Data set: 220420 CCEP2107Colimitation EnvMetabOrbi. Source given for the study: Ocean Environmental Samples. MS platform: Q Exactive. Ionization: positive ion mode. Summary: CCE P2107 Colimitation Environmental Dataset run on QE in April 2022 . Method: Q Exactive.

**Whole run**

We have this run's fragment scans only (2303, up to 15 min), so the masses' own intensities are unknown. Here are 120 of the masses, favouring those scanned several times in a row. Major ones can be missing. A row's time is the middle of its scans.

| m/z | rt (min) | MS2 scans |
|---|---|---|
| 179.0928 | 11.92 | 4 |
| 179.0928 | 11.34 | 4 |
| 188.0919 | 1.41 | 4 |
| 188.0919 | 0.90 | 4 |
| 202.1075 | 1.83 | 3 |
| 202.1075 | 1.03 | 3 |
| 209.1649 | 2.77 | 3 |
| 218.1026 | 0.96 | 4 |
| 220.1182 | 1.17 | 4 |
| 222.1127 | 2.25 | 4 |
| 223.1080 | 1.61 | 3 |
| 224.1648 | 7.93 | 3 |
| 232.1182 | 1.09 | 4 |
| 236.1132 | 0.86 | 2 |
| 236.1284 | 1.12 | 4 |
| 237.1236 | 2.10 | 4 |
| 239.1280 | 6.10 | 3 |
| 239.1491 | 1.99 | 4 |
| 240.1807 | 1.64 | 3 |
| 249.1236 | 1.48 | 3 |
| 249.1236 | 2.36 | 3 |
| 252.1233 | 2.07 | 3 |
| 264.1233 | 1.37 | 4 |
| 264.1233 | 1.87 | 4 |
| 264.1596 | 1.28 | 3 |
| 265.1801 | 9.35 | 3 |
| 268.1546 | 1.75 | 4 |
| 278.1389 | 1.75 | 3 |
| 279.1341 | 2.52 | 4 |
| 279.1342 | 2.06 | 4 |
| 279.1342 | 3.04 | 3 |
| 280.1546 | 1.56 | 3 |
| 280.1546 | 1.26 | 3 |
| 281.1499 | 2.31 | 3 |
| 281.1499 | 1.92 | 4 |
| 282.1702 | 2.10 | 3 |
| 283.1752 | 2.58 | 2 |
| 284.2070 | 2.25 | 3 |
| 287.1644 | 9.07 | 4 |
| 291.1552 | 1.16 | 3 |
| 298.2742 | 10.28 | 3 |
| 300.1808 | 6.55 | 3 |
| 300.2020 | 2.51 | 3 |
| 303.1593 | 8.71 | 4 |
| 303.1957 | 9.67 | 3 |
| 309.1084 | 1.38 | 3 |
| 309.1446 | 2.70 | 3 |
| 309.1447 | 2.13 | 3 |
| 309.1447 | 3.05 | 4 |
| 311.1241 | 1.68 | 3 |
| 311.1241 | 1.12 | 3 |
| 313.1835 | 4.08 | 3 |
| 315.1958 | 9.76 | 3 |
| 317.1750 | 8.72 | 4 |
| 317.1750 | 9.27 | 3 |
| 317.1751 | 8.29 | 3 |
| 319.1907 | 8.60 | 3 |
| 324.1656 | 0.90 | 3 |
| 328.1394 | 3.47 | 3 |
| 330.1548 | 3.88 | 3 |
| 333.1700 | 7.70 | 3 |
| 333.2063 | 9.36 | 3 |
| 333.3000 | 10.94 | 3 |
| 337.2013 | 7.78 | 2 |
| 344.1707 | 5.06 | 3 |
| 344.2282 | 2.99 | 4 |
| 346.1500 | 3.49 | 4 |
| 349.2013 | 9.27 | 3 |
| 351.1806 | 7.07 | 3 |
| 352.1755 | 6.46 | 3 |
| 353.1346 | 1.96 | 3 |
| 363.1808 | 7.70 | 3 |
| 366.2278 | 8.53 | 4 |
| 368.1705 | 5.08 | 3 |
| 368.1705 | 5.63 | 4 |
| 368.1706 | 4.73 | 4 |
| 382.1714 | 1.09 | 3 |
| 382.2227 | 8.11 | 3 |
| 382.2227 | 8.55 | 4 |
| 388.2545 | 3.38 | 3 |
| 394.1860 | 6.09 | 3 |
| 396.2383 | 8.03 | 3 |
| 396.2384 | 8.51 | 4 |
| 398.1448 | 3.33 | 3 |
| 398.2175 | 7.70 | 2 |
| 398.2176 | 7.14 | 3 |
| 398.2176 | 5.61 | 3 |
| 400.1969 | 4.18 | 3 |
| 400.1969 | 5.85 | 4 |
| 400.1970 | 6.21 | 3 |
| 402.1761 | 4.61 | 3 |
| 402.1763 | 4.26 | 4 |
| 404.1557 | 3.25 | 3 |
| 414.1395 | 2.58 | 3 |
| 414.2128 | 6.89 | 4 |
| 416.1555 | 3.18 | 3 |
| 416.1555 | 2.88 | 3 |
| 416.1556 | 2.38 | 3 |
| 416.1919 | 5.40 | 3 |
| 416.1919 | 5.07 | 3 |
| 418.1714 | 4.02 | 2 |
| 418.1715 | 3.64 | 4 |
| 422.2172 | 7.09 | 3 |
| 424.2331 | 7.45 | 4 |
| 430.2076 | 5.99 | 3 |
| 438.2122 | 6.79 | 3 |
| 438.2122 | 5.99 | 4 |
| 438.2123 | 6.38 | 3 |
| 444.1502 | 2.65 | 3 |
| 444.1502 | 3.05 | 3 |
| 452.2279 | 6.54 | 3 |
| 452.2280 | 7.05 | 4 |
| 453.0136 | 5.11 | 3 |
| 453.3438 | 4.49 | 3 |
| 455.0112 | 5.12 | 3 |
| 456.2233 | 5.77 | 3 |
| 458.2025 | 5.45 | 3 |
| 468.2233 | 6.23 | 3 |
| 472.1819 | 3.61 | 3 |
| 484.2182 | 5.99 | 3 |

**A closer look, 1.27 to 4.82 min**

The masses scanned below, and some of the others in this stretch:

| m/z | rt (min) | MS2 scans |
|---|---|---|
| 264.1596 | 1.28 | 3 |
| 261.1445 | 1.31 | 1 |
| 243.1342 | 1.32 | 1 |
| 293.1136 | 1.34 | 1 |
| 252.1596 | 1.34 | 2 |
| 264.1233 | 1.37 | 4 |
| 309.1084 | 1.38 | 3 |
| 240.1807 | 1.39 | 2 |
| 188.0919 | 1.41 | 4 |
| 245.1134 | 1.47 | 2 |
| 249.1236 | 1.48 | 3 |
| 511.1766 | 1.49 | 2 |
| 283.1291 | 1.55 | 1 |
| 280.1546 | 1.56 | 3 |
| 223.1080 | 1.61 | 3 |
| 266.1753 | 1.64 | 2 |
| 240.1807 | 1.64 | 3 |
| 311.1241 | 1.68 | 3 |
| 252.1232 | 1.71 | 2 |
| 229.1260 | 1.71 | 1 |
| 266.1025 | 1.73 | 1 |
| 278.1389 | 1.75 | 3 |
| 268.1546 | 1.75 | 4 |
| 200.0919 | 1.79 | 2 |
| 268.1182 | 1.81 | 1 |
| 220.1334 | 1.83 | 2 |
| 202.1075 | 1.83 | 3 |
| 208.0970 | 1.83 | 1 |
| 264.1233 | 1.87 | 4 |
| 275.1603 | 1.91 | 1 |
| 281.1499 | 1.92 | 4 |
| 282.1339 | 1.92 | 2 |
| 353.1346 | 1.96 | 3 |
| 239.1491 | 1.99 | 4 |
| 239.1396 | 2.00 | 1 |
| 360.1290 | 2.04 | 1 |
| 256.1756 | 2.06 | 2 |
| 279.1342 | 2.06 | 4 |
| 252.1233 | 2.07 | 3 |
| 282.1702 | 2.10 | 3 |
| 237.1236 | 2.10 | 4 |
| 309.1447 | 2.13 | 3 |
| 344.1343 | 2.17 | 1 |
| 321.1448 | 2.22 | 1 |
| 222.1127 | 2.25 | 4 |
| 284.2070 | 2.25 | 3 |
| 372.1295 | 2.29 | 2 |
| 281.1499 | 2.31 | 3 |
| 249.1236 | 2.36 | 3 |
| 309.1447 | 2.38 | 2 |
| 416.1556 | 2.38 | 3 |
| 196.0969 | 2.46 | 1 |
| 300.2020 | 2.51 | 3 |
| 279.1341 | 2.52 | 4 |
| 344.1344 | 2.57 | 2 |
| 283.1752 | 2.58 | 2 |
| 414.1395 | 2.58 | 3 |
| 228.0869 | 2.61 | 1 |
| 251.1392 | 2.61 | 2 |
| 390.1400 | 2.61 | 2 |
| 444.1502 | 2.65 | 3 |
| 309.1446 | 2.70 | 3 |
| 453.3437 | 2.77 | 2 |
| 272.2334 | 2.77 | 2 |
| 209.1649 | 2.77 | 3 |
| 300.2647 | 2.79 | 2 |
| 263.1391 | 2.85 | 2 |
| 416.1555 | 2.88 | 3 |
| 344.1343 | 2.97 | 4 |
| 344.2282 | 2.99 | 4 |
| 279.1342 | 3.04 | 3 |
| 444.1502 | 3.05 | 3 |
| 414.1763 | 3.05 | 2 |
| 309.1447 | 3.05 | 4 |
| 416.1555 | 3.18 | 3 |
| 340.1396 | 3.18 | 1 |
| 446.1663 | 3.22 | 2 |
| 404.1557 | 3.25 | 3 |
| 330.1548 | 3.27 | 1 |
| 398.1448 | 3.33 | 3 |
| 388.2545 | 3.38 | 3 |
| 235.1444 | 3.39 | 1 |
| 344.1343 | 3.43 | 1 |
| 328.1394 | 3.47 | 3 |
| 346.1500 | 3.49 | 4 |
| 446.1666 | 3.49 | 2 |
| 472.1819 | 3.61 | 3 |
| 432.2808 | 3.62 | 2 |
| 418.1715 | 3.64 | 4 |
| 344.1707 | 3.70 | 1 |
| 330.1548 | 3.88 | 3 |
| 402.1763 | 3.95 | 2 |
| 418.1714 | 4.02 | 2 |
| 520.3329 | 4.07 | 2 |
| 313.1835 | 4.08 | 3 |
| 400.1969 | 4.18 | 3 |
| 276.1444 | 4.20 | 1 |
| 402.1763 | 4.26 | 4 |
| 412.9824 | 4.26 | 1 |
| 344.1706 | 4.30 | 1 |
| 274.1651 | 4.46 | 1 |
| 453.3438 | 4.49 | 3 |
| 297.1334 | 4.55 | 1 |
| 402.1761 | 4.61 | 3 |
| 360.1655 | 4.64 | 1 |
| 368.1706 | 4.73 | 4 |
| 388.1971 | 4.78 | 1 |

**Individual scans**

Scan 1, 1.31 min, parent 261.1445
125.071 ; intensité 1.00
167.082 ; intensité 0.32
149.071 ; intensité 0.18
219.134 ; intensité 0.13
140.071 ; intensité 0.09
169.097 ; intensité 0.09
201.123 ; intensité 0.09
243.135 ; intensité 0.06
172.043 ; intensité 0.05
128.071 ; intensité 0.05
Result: Ion C11H21N2O5+, likely [M+H]+ of C11H20N2O5; structure open. Estimated probability 0.91.
Peak formulas, by exact mass:
125.071 = C6H9N2O+
128.071 = C6H10NO2+
140.071 = C7H10NO2+
149.071 = C8H9N2O+
167.082 = C8H11N2O2+
169.097 = C8H13N2O2+
201.123 = C9H17N2O3+
219.134 = C9H19N2O4+
243.135 = C11H19N2O4+

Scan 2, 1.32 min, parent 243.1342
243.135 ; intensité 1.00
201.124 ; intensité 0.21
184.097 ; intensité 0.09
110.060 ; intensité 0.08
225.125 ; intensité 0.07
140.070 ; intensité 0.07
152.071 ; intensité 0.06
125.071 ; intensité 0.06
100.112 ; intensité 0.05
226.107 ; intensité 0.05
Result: The ion is C11H19N2O4+. Estimated probability 0.99.
Peak formulas, by exact mass:
100.112 = C6H14N+
110.060 = C6H8NO+
125.071 = C6H9N2O+
140.070 = C7H10NO2+
152.071 = C8H10NO2+
184.097 = C9H14NO3+
201.124 = C9H17N2O3+
226.107 = C11H16NO4+
243.135 = C11H19N2O4+ (precursor)

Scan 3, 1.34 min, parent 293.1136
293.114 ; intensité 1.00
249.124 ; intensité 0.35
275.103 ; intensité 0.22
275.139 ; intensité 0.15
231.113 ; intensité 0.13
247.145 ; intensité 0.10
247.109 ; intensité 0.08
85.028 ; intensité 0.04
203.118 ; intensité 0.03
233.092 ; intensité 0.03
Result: The ion is C14H17N2O5+. Estimated probability 0.99.
Peak formulas, by exact mass:
85.028 = C4H5O2+
203.118 = C12H15N2O+
231.113 = C13H15N2O2+
233.092 = C12H13N2O3+
247.109 = C13H15N2O3+
249.124 = C13H17N2O3+
275.103 = C14H15N2O4+
293.114 = C14H17N2O5+ (precursor)

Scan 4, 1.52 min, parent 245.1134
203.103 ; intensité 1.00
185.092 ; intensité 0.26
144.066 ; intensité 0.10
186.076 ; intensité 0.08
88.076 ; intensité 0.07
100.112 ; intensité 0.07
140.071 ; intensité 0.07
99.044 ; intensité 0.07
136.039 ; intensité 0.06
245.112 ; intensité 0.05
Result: The ion is C10H17N2O5+. Estimated probability 1.00. Likely class: Carboxylic acids and derivatives.
Peak formulas, by exact mass:
88.076 = C4H10NO+
99.044 = C5H7O2+
100.112 = C6H14N+
136.039 = C7H6NO2+
140.071 = C7H10NO2+
144.066 = C6H10NO3+
185.092 = C8H13N2O3+
186.076 = C8H12NO4+
203.103 = C8H15N2O4+
245.112 = C10H17N2O5+ (precursor)

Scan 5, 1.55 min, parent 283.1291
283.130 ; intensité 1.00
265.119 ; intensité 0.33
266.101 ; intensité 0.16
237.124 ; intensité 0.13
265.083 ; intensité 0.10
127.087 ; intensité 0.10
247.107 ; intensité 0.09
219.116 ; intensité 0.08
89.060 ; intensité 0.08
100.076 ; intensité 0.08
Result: The ion is C13H19N2O5+. Estimated probability 1.00.
Peak formulas, by exact mass:
89.060 = C4H9O2+
100.076 = C5H10NO+
127.087 = C6H11N2O+
237.124 = C12H17N2O3+
247.107 = C13H15N2O3+
265.119 = C13H17N2O4+
283.130 = C13H19N2O5+ (precursor)

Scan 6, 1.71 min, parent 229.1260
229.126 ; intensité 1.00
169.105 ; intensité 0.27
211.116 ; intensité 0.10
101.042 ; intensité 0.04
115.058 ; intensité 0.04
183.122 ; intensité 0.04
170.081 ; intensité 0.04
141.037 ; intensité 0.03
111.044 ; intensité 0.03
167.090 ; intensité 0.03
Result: The ion is C12H21O2S+. Estimated probability 0.99.
Peak formulas, by exact mass:
101.042 = C5H9S+
111.044 = C6H7O2+
115.058 = C6H11S+
141.037 = C7H9OS+
167.090 = C10H15S+
169.105 = C10H17S+
211.116 = C12H19OS+
229.126 = C12H21O2S+ (precursor)

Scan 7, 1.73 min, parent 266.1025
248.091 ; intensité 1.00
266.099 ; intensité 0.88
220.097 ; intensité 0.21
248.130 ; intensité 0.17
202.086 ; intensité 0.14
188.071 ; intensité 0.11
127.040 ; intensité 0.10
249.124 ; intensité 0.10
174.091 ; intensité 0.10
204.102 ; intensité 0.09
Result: Ion C13H16NO5+, likely [M+H]+ of C13H15NO5; structure open. Estimated probability 0.87.
Peak formulas, by exact mass:
127.040 = C6H7O3+
174.091 = C11H12NO+
188.071 = C11H10NO2+
202.086 = C12H12NO2+
204.102 = C12H14NO2+
220.097 = C12H14NO3+
248.091 = C13H14NO4+

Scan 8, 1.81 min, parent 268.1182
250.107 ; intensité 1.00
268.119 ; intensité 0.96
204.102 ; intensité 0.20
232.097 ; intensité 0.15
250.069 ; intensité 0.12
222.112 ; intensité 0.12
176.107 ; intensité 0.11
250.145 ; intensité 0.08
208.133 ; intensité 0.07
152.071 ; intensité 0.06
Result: Ion C13H18NO5+, likely [M+H]+ of C13H17NO5; structure open. Estimated probability 0.92.
Peak formulas, by exact mass:
152.071 = C8H10NO2+
176.107 = C11H14NO+
204.102 = C12H14NO2+
232.097 = C13H14NO3+
250.107 = C13H16NO4+
268.119 = C13H18NO5+ (precursor)

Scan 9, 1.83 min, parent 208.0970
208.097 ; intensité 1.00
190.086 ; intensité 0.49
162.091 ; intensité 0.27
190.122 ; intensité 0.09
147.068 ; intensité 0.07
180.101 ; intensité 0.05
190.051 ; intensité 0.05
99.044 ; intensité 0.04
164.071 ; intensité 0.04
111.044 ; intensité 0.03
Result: The ion is C11H14NO3+. Estimated probability 1.00.
Peak formulas, by exact mass:
99.044 = C5H7O2+
111.044 = C6H7O2+
147.068 = C9H9NO+•
162.091 = C10H12NO+
164.071 = C9H10NO2+
190.086 = C11H12NO2+
208.097 = C11H14NO3+ (precursor)

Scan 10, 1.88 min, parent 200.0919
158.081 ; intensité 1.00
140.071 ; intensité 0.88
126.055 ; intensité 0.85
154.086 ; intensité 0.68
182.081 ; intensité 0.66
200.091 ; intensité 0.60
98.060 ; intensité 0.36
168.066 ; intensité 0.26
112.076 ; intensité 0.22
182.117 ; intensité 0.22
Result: The ion is C9H14NO4+. Estimated probability 1.00.
Peak formulas, by exact mass:
98.060 = C5H8NO+
112.076 = C6H10NO+
126.055 = C6H8NO2+
140.071 = C7H10NO2+
154.086 = C8H12NO2+
158.081 = C7H12NO3+
168.066 = C8H10NO3+
182.081 = C9H12NO3+
200.091 = C9H14NO4+ (precursor)

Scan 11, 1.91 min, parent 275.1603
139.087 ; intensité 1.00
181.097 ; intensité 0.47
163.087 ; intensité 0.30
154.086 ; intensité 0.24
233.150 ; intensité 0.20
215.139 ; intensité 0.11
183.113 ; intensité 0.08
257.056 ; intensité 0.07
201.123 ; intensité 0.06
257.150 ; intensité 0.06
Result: The ion is C12H23N2O5+. Estimated probability 0.95.
Peak formulas, by exact mass:
139.087 = C7H11N2O+
154.086 = C8H12NO2+
163.087 = C9H11N2O+
181.097 = C9H13N2O2+
183.113 = C9H15N2O2+
201.123 = C9H17N2O3+
215.139 = C10H19N2O3+
233.150 = C10H21N2O4+
257.150 = C12H21N2O4+

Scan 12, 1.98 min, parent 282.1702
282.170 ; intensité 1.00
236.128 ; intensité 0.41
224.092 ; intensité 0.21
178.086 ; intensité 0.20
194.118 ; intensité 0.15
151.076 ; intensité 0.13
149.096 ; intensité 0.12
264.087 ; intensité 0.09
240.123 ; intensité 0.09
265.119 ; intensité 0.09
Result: The ion is C15H24NO4+. Estimated probability 1.00.
Peak formulas, by exact mass:
149.096 = C10H13O+
151.076 = C9H11O2+
178.086 = C10H12NO2+
194.118 = C11H16NO2+
224.092 = C11H14NO4+
236.128 = C13H18NO3+
240.123 = C12H18NO4+
282.170 = C15H24NO4+ (precursor)

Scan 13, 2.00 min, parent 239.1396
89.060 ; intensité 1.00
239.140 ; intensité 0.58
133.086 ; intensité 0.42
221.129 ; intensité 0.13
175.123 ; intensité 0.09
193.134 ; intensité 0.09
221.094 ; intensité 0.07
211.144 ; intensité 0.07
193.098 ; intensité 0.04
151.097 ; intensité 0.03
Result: Ion C12H19N2O3+, likely [M+H]+ of C12H18N2O3; structure open. Estimated probability 0.84.
Ranked candidates for C12H18N2O3 [M+H]+:
Secobarbital, C=CCC1(C(C)CCC)C(O)=NC(=O)N=C1O 15%
not listed 85%
Peak formulas, by exact mass:
175.123 = C11H15N2+
193.134 = C11H17N2O+
211.144 = C11H19N2O2+
221.129 = C12H17N2O2+
239.140 = C12H19N2O3+ (precursor)

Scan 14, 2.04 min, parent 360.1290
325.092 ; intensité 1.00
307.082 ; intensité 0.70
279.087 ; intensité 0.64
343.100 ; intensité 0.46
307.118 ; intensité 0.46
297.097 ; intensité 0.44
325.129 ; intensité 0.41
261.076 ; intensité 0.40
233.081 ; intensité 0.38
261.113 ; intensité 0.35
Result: Ion C15H22NO9+, likely [M+NH4]+ of C15H18O9; structure open. Estimated probability 0.99.
Peak formulas, by exact mass:
233.081 = C13H13O4+
261.076 = C14H13O5+
279.087 = C14H15O6+
297.097 = C14H17O7+
307.082 = C15H15O7+
325.092 = C15H17O8+

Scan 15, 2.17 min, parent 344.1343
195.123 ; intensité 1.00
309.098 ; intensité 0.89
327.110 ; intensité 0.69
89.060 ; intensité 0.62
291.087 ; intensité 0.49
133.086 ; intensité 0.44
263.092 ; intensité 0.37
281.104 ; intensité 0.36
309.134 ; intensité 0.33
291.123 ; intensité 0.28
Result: The ion is C15H22NO8+. Estimated probability 1.00.
Peak formulas, by exact mass:
89.060 = C4H9O2+
263.092 = C14H15O5+
291.087 = C15H15O6+
309.098 = C15H17O7+

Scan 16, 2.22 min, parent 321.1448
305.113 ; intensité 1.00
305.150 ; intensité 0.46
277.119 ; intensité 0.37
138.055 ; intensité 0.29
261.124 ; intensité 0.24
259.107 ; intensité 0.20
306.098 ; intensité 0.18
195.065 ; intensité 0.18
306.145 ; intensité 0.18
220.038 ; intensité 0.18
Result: The ion is C16H21N2O5+. A better scan would help confirm this. Estimated probability 0.94.
Peak formulas, by exact mass:
138.055 = C7H8NO2+
195.065 = C10H11O4+
220.038 = C11H8O5+•
259.107 = C14H15N2O3+
261.124 = C14H17N2O3+
277.119 = C14H17N2O4+
305.113 = C15H17N2O5+

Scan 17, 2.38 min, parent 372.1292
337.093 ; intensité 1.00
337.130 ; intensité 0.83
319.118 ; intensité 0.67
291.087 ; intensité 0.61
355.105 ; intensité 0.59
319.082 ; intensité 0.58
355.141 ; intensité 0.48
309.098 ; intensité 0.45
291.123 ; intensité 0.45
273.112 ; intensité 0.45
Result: The ion is C16H22NO9+. Estimated probability 1.00.
Peak formulas, by exact mass:
291.087 = C15H15O6+
309.098 = C15H17O7+
319.082 = C16H15O7+
337.093 = C16H17O8+

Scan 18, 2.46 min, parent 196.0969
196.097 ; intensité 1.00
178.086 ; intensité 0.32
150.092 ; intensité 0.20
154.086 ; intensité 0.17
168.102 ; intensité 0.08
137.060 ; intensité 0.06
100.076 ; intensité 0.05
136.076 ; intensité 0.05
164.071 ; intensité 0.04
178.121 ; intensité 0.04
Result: The ion is C10H14NO3+. Estimated probability 0.99.
Peak formulas, by exact mass:
100.076 = C5H10NO+
136.076 = C8H10NO+
137.060 = C8H9O2+
150.092 = C9H12NO+
154.086 = C8H12NO2+
164.071 = C9H10NO2+
168.102 = C9H14NO2+
178.086 = C10H12NO2+
196.097 = C10H14NO3+ (precursor)

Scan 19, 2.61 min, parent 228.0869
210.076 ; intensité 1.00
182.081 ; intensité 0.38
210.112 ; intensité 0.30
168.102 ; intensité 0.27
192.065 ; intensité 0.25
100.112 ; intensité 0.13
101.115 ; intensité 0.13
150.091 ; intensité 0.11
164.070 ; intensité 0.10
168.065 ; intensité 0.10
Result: Ion C10H14NO5+, likely [M+H]+ of C10H13NO5; structure open. Estimated probability 0.92.
Peak formulas, by exact mass:
150.091 = C9H12NO+
164.070 = C9H10NO2+
168.065 = C8H10NO3+
182.081 = C9H12NO3+
192.065 = C10H10NO3+
210.076 = C10H12NO4+

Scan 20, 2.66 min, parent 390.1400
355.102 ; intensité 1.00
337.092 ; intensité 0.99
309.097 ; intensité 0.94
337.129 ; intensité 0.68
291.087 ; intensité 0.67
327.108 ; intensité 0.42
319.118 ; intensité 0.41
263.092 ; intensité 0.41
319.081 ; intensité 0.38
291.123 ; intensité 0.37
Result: Ion C16H24NO10+, likely [M+NH4]+ of C16H20O10; structure open. Estimated probability 0.99.
Peak formulas, by exact mass:
263.092 = C14H15O5+
291.087 = C15H15O6+
309.097 = C15H17O7+
319.081 = C16H15O7+
327.108 = C15H19O8+
337.092 = C16H17O8+
355.102 = C16H19O9+

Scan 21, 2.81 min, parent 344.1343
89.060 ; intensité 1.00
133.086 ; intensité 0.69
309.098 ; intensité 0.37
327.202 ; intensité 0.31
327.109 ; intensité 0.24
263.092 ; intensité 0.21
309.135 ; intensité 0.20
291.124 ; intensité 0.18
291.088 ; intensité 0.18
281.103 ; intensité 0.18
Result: The ion is C15H22NO8+. Estimated probability 1.00.
Peak formulas, by exact mass:
89.060 = C4H9O2+
263.092 = C14H15O5+
281.103 = C14H17O6+
291.088 = C15H15O6+
309.098 = C15H17O7+

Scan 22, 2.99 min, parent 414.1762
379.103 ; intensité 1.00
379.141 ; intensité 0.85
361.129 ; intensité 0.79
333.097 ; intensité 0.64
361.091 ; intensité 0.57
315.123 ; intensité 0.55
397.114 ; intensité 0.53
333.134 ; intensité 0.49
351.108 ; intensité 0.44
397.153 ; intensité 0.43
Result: Ion C19H28NO9+, likely [M+NH4]+ of C19H24O9; structure open. Estimated probability 0.98.
Peak formulas, by exact mass:
315.123 = C18H19O5+
333.097 = C17H17O7+
333.134 = C18H21O6+
351.108 = C17H19O8+
361.129 = C19H21O7+
379.141 = C19H23O8+

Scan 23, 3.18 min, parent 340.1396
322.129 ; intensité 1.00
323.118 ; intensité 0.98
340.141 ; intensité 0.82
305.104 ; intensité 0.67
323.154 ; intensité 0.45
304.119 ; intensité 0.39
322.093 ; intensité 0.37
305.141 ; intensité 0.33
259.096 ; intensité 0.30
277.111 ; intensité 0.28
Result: The ion is C16H22NO7+. Estimated probability 1.00.
Peak formulas, by exact mass:
259.096 = C15H15O4+
304.119 = C16H18NO5+
322.129 = C16H20NO6+
340.141 = C16H22NO7+ (precursor)

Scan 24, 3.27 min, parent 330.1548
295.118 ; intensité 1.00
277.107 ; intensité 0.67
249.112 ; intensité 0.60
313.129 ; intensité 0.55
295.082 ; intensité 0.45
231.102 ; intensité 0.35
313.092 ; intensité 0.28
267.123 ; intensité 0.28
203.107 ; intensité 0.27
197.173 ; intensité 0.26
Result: Ion C15H24NO7+, likely [M+NH4]+ of C15H20O7; structure open. Estimated probability 0.98.
Peak formulas, by exact mass:
203.107 = C13H15O2+
231.102 = C14H15O3+
249.112 = C14H17O4+
267.123 = C14H19O5+
277.107 = C15H17O5+
295.118 = C15H19O6+
313.129 = C15H21O7+

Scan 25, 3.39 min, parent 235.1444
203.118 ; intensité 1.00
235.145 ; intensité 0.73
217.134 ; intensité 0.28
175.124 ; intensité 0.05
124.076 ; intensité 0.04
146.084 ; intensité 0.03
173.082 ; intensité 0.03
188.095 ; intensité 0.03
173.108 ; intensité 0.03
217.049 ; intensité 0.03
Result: Ion C13H19N2O2+, likely [M+H]+ of C13H18N2O2; structure open. Estimated probability 0.72.
Peak formulas, by exact mass:
124.076 = C7H10NO+
175.124 = C11H15N2+
203.118 = C12H15N2O+
217.134 = C13H17N2O+
235.145 = C13H19N2O2+ (precursor)

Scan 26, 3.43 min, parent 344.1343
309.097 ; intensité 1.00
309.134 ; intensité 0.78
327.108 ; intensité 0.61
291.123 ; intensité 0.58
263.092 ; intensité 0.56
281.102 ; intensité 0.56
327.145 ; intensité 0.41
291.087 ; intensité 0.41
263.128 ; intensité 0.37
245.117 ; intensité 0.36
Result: Ion C15H22NO8+, likely [M+NH4]+ of C15H18O8; structure open. Estimated probability 0.97.
Peak formulas, by exact mass:
263.092 = C14H15O5+
281.102 = C14H17O6+
291.087 = C15H15O6+
309.097 = C15H17O7+
327.108 = C15H19O8+

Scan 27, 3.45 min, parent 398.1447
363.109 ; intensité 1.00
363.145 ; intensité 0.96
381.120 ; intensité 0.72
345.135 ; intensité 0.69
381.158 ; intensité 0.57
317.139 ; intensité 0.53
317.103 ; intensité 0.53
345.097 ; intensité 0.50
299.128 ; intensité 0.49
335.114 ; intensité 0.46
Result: The ion is C18H24NO9+. Estimated probability 0.95.
Peak formulas, by exact mass:
317.103 = C17H17O6+
335.114 = C17H19O7+
345.097 = C18H17O7+
363.109 = C18H19O8+
381.120 = C18H21O9+

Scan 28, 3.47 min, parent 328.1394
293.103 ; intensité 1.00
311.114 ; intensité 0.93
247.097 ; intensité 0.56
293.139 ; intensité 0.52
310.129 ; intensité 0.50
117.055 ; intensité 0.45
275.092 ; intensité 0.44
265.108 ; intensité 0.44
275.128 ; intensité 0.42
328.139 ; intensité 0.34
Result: The ion is C15H22NO7+. Estimated probability 1.00.
Peak formulas, by exact mass:
117.055 = C5H9O3+
247.097 = C14H15O4+
265.108 = C14H17O5+
275.092 = C15H15O5+
293.103 = C15H17O6+
310.129 = C15H20NO6+
311.114 = C15H19O7+
328.139 = C15H22NO7+ (precursor)

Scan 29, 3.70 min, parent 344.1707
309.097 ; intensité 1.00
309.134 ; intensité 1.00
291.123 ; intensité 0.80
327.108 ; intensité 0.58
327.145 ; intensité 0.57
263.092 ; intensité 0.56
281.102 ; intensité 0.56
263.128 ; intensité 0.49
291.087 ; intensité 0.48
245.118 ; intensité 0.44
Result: The ion is C16H26NO7+. Estimated probability 1.00.
Peak formulas, by exact mass:
245.118 = C15H17O3+
263.092 = C14H15O5+
263.128 = C15H19O4+
281.102 = C14H17O6+
291.123 = C16H19O5+
309.134 = C16H21O6+
327.145 = C16H23O7+

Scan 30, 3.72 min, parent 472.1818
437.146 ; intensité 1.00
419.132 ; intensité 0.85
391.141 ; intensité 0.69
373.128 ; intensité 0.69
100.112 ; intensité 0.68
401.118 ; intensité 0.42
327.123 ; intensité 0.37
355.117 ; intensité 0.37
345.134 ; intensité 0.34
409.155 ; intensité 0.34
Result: The ion is C21H30NO11+. Estimated probability 0.99.
Peak formulas, by exact mass:
327.123 = C19H19O5+
345.134 = C19H21O6+
355.117 = C20H19O6+
373.128 = C20H21O7+
437.146 = C21H25O10+

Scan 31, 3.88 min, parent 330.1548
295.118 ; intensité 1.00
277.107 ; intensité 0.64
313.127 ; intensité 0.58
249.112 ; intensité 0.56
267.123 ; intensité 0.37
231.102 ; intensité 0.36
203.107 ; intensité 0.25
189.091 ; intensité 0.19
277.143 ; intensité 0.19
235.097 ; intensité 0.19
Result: Ion C15H24NO7+, likely [M+NH4]+ of C15H20O7; structure open. Estimated probability 1.00.
Peak formulas, by exact mass:
189.091 = C12H13O2+
203.107 = C13H15O2+
231.102 = C14H15O3+
235.097 = C13H15O4+
249.112 = C14H17O4+
267.123 = C14H19O5+
277.107 = C15H17O5+
295.118 = C15H19O6+
313.127 = C15H21O7+

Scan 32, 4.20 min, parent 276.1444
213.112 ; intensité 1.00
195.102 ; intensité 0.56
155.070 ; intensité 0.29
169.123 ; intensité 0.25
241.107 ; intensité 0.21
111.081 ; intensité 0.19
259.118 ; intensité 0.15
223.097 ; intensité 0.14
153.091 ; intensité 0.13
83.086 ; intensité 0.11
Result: The ion is C12H22NO6+. Estimated probability 1.00.
Peak formulas, by exact mass:
83.086 = C6H11+
111.081 = C7H11O+
153.091 = C9H13O2+
155.070 = C8H11O3+
169.123 = C10H17O2+
195.102 = C11H15O3+
213.112 = C11H17O4+
223.097 = C12H15O4+
241.107 = C12H17O5+
259.118 = C12H19O6+

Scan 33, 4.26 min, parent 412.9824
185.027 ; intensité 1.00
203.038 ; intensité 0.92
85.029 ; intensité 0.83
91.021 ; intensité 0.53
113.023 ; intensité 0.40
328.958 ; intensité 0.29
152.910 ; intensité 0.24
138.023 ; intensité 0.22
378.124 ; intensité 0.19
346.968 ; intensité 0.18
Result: Reads as metal adduct ion. Estimated probability 0.55.

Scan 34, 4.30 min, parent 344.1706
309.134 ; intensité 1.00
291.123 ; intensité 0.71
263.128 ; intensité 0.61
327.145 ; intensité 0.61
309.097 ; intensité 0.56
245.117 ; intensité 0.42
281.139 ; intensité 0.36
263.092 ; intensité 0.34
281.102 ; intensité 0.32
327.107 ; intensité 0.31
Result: Ion C16H26NO7+, likely [M+NH4]+ of C16H22O7; structure open. Estimated probability 0.96.
Peak formulas, by exact mass:
245.117 = C15H17O3+
263.092 = C14H15O5+
263.128 = C15H19O4+
281.102 = C14H17O6+
281.139 = C15H21O5+
291.123 = C16H19O5+
309.134 = C16H21O6+
327.145 = C16H23O7+

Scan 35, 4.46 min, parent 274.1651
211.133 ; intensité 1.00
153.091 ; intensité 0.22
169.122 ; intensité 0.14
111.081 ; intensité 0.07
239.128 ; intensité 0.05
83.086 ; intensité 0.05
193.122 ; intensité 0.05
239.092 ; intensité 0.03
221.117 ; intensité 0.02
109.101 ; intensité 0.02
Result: The ion is C13H24NO5+. Estimated probability 1.00.
Peak formulas, by exact mass:
83.086 = C6H11+
111.081 = C7H11O+
153.091 = C9H13O2+
169.122 = C10H17O2+
193.122 = C12H17O2+
211.133 = C12H19O3+
239.128 = C13H19O4+

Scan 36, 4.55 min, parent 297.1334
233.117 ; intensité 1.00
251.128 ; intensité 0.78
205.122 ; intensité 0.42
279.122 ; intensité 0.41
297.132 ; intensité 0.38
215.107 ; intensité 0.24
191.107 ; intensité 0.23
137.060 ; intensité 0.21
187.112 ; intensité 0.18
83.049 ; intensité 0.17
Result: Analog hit: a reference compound | CC1C(=O)OC2C1CCC1(C)C(=O)C(=O)C(O)C(C)C21 | [M+H]+ | delta +15.9949 | +O. Likely C15H20O6, observed as [M+H]+. The link is tentative.
Peak formulas, by exact mass:
83.049 = C5H7O+
187.112 = C13H15O+
191.107 = C12H15O2+
205.122 = C13H17O2+
215.107 = C14H15O2+
233.117 = C14H17O3+
251.128 = C14H19O4+
279.122 = C15H19O5+
297.132 = C15H21O6+ (precursor)

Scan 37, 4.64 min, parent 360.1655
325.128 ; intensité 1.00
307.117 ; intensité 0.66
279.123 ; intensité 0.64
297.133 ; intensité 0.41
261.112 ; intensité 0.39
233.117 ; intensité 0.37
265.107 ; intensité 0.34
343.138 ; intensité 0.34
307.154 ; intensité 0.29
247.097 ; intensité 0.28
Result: Ion C16H26NO8+, likely [M+NH4]+ of C16H22O8; structure open. Estimated probability 0.99.
Peak formulas, by exact mass:
233.117 = C14H17O3+
247.097 = C14H15O4+
261.112 = C15H17O4+
265.107 = C14H17O5+
279.123 = C15H19O5+
297.133 = C15H21O6+
307.117 = C16H19O6+
325.128 = C16H21O7+
343.138 = C16H23O8+

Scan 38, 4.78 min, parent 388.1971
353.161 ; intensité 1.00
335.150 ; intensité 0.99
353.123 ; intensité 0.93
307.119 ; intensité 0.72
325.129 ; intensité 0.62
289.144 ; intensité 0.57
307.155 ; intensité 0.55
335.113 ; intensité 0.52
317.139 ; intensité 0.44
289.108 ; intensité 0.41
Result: Ion C18H30NO8+, likely [M+NH4]+ of C18H26O8; structure open. Estimated probability 0.95.
Peak formulas, by exact mass:
289.108 = C16H17O5+
289.144 = C17H21O4+
307.119 = C16H19O6+
307.155 = C17H23O5+
317.139 = C18H21O5+
325.129 = C16H21O7+
335.150 = C18H23O6+
353.161 = C18H25O7+

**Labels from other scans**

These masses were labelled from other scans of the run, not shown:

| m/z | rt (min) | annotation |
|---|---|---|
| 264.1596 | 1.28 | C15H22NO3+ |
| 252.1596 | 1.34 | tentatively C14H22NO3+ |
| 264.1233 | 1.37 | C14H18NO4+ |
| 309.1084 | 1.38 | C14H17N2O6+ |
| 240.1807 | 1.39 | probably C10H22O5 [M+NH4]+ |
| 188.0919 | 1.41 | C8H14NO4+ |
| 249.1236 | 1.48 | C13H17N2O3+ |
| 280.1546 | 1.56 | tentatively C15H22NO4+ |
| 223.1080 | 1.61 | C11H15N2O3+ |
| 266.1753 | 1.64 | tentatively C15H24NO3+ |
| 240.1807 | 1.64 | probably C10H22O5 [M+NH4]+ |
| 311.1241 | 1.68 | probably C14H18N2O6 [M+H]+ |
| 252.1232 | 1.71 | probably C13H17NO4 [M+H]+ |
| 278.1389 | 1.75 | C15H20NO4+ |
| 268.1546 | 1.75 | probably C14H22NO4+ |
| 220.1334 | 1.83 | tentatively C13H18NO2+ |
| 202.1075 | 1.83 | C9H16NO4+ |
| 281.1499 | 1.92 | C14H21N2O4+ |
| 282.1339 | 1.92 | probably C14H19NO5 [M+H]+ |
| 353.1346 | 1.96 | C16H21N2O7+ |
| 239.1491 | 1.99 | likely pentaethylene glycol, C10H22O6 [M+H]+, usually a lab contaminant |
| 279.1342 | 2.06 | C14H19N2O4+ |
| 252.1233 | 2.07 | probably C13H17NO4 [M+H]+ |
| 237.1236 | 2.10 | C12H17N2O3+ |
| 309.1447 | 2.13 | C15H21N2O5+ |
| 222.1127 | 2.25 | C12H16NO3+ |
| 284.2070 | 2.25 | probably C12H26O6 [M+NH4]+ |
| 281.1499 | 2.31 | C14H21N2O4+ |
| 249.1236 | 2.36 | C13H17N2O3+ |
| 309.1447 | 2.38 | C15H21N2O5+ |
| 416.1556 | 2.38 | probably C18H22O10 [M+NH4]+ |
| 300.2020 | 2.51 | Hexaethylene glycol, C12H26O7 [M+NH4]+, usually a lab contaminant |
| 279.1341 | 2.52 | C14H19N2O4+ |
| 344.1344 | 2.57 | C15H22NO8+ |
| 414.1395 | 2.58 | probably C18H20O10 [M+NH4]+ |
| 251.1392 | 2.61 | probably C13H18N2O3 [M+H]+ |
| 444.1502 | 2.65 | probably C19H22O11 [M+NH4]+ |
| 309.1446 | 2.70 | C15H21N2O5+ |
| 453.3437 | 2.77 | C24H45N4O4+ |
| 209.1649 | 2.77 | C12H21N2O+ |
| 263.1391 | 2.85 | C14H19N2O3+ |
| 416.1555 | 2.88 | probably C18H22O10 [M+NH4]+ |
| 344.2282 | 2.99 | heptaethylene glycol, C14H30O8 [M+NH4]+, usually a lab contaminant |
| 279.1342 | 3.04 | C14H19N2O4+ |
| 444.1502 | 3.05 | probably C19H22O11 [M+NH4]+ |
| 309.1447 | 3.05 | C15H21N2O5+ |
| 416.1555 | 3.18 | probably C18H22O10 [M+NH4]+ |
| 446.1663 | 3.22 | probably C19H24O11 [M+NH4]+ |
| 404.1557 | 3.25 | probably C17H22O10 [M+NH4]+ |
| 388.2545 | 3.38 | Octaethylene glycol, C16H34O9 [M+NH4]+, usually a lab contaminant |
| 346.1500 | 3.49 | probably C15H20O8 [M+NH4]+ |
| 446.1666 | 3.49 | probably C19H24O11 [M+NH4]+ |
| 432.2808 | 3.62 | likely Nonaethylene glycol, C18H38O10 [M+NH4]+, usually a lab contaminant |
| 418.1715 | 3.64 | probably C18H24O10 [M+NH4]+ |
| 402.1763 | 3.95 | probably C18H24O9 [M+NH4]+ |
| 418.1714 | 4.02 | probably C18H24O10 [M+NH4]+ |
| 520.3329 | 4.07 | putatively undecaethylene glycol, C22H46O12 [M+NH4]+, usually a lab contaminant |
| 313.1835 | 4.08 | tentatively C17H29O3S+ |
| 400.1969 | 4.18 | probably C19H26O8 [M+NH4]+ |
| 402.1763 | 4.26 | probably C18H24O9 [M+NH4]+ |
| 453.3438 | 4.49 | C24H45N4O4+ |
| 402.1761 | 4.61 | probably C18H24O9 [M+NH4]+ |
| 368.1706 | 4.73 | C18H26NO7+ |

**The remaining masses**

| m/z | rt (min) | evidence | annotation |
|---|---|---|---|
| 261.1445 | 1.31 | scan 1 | probably C11H20N2O5 [M+H]+ |
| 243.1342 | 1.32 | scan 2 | C11H19N2O4+ |
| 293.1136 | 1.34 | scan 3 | C14H17N2O5+ |
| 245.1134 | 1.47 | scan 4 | C10H17N2O5+ |
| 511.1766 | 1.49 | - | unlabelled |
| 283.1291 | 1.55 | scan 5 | C13H19N2O5+ |
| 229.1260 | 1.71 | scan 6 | C12H21O2S+ |
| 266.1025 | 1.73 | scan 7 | probably C13H15NO5 [M+H]+ |
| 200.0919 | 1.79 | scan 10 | C9H14NO4+ |
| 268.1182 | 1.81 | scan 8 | probably C13H17NO5 [M+H]+ |
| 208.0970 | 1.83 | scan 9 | C11H14NO3+ |
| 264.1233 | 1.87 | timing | probably [M+H-H2O]+ of the molecule that gives 282.1339 (C14H19NO5) |
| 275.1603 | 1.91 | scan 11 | C12H23N2O5+ |
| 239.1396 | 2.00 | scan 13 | probably C12H18N2O3 [M+H]+ |
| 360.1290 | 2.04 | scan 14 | probably C15H18O9 [M+NH4]+ |
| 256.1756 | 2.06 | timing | probably [M+NH4]+ of the molecule that gives 239.1491 (likely pentaethylene glycol), usually a lab contaminant |
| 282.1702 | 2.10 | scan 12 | C15H24NO4+ |
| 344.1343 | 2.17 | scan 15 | C15H22NO8+ |
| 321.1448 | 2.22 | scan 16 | probably C16H21N2O5+ |
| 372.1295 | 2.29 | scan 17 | C16H22NO9+ |
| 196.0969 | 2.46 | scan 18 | C10H14NO3+ |
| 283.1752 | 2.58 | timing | probably [M+H]+ of the molecule that gives 300.2020 (Hexaethylene glycol), usually a lab contaminant |
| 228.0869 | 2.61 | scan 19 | probably C10H13NO5 [M+H]+ |
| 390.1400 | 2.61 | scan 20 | probably C16H20O10 [M+NH4]+ |
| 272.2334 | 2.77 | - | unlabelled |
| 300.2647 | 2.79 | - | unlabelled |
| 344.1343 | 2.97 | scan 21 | C15H22NO8+ |
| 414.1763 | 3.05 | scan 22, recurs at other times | probably C19H24O9 [M+NH4]+ (perhaps background, or a peak's tail) |
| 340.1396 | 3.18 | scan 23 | C16H22NO7+ |
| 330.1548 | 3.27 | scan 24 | probably C15H20O7 [M+NH4]+ |
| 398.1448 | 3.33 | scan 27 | C18H24NO9+ |
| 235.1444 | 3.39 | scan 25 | probably C13H18N2O2 [M+H]+ |
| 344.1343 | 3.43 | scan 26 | probably C15H18O8 [M+NH4]+ |
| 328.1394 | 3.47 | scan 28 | C15H22NO7+ |
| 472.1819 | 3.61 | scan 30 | C21H30NO11+ |
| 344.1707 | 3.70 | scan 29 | C16H26NO7+ |
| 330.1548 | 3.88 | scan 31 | probably C15H20O7 [M+NH4]+ |
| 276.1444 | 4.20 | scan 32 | C12H22NO6+ |
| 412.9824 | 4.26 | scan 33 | probably a metal adduct ion |
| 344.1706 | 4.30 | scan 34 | probably C16H22O7 [M+NH4]+ |
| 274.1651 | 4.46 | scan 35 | C13H24NO5+ |
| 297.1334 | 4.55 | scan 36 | probably C15H20O6 [M+H]+ |
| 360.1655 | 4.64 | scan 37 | probably C16H22O8 [M+NH4]+ |
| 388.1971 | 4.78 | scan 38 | probably C18H26O8 [M+NH4]+ |

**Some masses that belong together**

- At 1.92 min, 2 masses probably come from one molecule, C14H19NO5: 282.1339 [M+H]+ and 264.1233 [M+H-H2O]+.
- At 1.99 min, 2 masses probably come from one molecule, likely pentaethylene glycol (C10H22O6), usually a lab contaminant: 239.1491 [M+H]+ and 256.1756 [M+NH4]+.
- At 2.51 min, 2 masses probably come from one molecule, Hexaethylene glycol (C12H26O7), usually a lab contaminant: 300.2020 [M+NH4]+ and 283.1752 [M+H]+.